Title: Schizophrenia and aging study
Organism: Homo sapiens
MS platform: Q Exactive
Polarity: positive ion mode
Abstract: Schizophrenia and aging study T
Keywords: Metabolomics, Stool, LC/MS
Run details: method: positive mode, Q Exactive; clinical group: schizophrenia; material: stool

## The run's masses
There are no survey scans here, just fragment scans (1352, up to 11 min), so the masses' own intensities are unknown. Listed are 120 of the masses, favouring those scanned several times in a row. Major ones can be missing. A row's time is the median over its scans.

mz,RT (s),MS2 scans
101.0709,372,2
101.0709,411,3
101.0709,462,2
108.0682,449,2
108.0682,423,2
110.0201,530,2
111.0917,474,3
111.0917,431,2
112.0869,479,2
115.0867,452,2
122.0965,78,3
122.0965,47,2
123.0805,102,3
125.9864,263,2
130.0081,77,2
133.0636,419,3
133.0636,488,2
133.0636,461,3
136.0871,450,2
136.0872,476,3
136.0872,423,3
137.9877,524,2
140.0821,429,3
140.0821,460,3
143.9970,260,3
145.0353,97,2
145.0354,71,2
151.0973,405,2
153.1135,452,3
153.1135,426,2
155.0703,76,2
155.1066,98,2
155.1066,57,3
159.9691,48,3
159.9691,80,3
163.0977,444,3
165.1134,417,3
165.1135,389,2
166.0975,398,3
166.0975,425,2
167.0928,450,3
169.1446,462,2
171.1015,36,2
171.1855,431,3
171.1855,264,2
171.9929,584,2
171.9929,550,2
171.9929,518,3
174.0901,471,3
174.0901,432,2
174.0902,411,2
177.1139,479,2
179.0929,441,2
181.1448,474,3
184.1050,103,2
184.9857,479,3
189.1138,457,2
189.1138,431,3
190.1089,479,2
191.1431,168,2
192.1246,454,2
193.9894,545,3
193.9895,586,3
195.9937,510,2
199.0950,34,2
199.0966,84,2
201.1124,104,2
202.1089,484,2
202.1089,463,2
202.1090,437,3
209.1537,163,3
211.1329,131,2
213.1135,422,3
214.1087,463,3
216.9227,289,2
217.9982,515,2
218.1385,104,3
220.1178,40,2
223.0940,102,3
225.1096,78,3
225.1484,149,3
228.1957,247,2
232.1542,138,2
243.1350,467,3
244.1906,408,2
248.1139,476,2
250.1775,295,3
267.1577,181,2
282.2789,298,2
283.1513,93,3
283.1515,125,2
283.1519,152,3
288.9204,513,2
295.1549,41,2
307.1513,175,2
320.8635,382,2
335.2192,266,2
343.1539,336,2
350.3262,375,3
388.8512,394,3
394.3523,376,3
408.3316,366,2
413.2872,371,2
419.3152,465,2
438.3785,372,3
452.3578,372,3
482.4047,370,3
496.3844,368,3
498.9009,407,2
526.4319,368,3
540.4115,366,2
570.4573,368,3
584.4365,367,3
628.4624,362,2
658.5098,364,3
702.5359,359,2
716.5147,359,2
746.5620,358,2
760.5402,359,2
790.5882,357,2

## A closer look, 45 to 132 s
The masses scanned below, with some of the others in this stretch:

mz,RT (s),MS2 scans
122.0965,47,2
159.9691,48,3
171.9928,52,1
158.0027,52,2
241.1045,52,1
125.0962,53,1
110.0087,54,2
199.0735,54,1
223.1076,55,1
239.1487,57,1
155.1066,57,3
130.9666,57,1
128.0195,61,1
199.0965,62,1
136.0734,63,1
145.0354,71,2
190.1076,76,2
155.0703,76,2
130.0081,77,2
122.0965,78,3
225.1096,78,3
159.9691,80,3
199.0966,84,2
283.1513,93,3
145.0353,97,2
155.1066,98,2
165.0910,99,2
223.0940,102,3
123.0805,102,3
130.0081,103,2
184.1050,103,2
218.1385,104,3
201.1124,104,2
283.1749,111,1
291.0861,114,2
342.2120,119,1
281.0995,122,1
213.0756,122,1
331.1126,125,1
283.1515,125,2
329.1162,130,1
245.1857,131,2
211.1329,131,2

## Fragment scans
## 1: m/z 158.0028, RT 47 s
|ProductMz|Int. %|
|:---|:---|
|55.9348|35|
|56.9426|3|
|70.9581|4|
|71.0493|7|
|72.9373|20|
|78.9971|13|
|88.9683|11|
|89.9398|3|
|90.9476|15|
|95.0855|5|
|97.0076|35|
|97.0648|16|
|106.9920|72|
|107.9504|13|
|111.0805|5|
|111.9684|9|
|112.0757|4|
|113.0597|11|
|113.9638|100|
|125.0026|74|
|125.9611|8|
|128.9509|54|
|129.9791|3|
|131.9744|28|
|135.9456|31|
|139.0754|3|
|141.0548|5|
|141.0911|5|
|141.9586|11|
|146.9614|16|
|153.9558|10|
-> Probably not a sample metabolite as such: iron adduct ion, FeC5H10O2+.

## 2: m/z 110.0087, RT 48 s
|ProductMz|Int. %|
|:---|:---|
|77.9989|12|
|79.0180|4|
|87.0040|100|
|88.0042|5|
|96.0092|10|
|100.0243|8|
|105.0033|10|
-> Probably not a sample metabolite as such: magnesium adduct ion, MgC3H4NO2+.

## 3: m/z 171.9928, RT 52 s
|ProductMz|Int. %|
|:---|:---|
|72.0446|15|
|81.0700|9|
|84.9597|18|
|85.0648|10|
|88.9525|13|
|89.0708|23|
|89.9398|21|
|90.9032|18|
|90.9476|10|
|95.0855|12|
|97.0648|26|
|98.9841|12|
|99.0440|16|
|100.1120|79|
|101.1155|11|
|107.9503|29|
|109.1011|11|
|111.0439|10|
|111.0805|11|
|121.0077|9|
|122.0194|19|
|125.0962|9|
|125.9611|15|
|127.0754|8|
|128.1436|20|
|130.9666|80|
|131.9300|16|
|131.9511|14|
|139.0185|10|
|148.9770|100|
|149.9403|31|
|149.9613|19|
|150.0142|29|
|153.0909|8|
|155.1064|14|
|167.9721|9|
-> Reads as inorganic or metal-containing ion.

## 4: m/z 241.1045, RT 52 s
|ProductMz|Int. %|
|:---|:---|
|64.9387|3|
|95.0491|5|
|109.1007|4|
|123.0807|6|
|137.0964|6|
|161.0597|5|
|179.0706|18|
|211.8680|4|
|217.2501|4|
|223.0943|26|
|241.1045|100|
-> Tentative formulas, best first: C10H18NaO5+, score 0.75. Top candidate: [M+Na]+ of C10H18O5. Under C10H18NaO5+: fragment formulas: 223.0943 C10H16NaO4+, 137.0964 C9H13O+, 123.0807 C8H11O+, 109.1007 C8H13+, 95.0491 C6H7O+. Precursor loses H2O to 223.0943.

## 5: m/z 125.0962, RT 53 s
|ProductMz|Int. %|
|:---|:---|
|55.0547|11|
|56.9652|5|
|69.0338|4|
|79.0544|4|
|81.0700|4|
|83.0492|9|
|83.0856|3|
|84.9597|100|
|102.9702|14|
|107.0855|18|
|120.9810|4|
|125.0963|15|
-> Ion C8H13O+, likely [M+H]+ of C8H12O; structure open. Some main peaks are unassigned, so the spectrum may be mixed.

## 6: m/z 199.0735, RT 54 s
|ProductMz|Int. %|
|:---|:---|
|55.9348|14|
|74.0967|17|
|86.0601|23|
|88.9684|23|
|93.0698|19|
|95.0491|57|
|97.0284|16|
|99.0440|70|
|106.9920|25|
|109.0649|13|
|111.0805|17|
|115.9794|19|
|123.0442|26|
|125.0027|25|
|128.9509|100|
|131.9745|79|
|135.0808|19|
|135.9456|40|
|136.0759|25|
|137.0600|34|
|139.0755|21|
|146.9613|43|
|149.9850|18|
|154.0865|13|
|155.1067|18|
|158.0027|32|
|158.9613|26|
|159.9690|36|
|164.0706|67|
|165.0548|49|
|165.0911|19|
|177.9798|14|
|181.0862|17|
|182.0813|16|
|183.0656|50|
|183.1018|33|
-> Probably not a sample metabolite as such: calcium adduct ion, CaC5H16N2O2Na+. This scan alone may not settle the call.

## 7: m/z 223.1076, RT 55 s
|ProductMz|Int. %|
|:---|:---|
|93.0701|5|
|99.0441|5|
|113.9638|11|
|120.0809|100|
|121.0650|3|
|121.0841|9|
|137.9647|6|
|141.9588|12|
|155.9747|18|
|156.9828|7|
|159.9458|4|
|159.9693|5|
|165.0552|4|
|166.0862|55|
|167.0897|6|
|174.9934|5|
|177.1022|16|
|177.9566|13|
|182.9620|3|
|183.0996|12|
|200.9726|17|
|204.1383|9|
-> [M+H]+ of C11H14N2O3; probably Glycyl-phenylalanine, NCC(=O)NC(Cc1ccccc1)C(=O)O or a near isomer. Class: Carboxylic acids and derivatives.
Peaks: m/z 93.0701 C7H9+; m/z 99.0441 C5H7O2+; m/z 120.0809 C8H10N+; m/z 166.0862 C9H12NO2+ (loss of C2H3NO); m/z 177.1022 C10H13N2O+ (loss of CH2O2)

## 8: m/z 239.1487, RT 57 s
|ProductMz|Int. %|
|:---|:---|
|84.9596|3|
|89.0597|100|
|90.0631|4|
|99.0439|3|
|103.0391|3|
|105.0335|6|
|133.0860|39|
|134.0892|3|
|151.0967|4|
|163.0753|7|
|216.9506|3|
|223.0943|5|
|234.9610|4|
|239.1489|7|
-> Likely pentaethylene glycol, OCCOCCOCCOCCOCCO (C10H22O6, [M+H]+). Class: Organooxygen compounds.
Candidates for C10H22O6 [M+H]+, with the chance of each: pentaethylene glycol, OCCOCCOCCOCCOCCO, p=83%; not listed, p=17%
Peaks: m/z 89.0597 C4H9O2+; m/z 105.0335 C7H5O+; m/z 133.0860 C6H13O3+; m/z 239.1489 precursor

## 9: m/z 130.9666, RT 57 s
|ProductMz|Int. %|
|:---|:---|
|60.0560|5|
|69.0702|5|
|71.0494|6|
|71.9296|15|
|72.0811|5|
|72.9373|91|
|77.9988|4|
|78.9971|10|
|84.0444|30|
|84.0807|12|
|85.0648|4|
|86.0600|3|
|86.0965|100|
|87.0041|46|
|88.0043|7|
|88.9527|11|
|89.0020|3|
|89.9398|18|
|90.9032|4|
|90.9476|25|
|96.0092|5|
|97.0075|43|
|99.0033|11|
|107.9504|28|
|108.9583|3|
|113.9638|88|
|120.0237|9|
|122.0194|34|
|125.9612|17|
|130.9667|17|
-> Probably not a sample metabolite as such: iron adduct ion, FeC2H5NO2+.

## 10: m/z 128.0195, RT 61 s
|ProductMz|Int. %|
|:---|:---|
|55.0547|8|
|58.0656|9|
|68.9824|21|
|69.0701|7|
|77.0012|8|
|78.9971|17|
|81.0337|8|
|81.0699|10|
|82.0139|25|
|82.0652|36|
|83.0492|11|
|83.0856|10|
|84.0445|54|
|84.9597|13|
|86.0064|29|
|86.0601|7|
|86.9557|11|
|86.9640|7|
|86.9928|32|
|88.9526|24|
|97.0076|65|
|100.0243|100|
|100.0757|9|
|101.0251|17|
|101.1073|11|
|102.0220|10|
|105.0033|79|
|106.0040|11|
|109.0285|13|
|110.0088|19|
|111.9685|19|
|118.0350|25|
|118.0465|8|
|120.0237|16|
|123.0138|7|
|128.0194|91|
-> Probably not a sample metabolite as such: magnesium adduct ion, MgC3H6NO3+.

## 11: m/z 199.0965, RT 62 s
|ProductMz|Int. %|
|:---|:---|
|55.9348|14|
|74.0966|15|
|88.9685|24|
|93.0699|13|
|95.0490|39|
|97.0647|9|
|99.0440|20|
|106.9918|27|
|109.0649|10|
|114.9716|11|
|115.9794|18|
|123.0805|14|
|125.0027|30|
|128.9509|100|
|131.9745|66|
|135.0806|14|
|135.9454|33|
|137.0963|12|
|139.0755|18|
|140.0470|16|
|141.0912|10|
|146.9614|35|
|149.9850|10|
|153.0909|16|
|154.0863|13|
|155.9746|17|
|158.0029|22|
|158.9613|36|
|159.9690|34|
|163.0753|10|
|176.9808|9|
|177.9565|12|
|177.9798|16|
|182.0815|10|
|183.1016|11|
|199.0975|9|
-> Best ion formula, uncertain: C10H15O4+. This scan alone may not settle the call. Some main peaks are unassigned, so the spectrum may be mixed.

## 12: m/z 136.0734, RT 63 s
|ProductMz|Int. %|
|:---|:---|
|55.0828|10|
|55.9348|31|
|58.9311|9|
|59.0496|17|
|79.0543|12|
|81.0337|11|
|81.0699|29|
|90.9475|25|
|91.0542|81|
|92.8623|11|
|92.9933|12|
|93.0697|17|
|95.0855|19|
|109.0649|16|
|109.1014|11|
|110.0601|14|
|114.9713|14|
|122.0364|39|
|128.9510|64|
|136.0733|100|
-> Best ion formula, uncertain: C6H11NNaO+. Another ion of the same compound would help confirm this. Some main peaks are unassigned, so the spectrum may be mixed.

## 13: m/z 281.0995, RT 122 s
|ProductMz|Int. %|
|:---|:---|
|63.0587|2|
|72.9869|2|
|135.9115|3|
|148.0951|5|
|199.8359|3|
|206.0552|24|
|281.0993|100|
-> Best ion formula, uncertain: C12H18NaO6+. Another ion of the same compound would help confirm this.
Peaks: m/z 206.0552 C9H11NaO4+•; m/z 281.0993 precursor

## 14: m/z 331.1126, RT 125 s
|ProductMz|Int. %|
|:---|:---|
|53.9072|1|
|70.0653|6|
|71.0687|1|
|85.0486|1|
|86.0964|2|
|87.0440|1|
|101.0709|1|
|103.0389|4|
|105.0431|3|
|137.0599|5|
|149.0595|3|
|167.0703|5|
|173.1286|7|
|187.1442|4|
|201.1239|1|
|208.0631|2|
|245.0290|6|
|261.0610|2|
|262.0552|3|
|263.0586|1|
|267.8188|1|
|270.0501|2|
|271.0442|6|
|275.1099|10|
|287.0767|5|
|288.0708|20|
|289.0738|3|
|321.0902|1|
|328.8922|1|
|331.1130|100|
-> Small ions: 173.1286 C8H17N2O2+, 167.0703 C9H11O3+, 137.0599 C8H9O2+, 103.0389 C4H7O3+, 101.0709 C4H9N2O+, 87.0440 C4H7O2+, 86.0964 C5H12N+, 70.0653 C4H8N+.

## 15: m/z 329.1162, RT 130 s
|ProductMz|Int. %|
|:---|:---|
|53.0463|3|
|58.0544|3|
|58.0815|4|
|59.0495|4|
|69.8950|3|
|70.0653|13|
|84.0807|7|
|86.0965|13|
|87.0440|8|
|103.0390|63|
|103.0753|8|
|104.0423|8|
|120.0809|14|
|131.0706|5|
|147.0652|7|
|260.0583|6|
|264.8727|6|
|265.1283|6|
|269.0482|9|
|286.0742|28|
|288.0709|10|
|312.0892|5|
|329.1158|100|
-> Ion formula C17H18ClN4O+; adduct and structure open. This scan alone may not settle the call.

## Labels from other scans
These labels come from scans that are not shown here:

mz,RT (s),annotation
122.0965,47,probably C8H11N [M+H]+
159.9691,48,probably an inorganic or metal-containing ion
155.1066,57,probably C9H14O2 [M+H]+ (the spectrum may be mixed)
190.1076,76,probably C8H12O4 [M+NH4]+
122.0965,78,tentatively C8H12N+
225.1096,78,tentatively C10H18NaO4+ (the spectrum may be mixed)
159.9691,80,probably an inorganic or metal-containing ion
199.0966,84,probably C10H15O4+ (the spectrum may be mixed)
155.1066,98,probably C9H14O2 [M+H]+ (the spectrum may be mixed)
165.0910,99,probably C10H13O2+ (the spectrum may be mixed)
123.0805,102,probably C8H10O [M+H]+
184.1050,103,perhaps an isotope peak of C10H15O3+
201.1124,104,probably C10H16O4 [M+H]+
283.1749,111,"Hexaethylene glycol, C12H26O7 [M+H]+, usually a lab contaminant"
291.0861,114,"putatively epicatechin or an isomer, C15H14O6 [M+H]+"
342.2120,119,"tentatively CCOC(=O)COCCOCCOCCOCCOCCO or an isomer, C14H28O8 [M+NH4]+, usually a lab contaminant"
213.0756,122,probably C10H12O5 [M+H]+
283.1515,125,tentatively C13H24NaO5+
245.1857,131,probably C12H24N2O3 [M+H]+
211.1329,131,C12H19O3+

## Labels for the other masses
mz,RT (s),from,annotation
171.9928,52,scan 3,probably an inorganic or metal-containing ion
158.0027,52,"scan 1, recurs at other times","probably an iron adduct ion (perhaps background, or a peak's tail)"
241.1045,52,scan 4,unknown
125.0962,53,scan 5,probably C8H12O [M+H]+ (the spectrum may be mixed)
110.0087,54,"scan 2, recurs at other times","probably a magnesium adduct ion (perhaps background, or a peak's tail)"
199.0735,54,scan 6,probably a calcium adduct ion
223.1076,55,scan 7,"likely Glycyl-phenylalanine or an isomer, C11H14N2O3 [M+H]+"
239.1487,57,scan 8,"likely pentaethylene glycol, C10H22O6 [M+H]+, usually a lab contaminant"
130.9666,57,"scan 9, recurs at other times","probably an iron adduct ion (perhaps background, or a peak's tail)"
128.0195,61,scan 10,probably a magnesium adduct ion
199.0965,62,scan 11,tentatively C10H15O4+ (the spectrum may be mixed)
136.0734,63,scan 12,tentatively C6H11NNaO+ (the spectrum may be mixed)
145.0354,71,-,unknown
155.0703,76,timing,probably [M+H-H2O]+ of the molecule that gives 190.1076 (C8H12O4)
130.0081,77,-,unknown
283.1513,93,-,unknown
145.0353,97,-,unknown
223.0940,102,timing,probably [M+Na]+ of the molecule that gives 201.1124 (C10H16O4)
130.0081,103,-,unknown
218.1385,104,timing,probably [M+NH4]+ of the molecule that gives 201.1124 (C10H16O4)
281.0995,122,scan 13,tentatively C12H18NaO6+
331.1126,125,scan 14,unknown
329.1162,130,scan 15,probably C17H18ClN4O+

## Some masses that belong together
- At 76 s, 2 masses probably come from one molecule, C8H12O4: 190.1076 [M+NH4]+ and 155.0703 [M+H-H2O]+.
- At 104 s, 3 masses probably come from one molecule, C10H16O4: 201.1124 [M+H]+, 223.0940 [M+Na]+ and 218.1385 [M+NH4]+.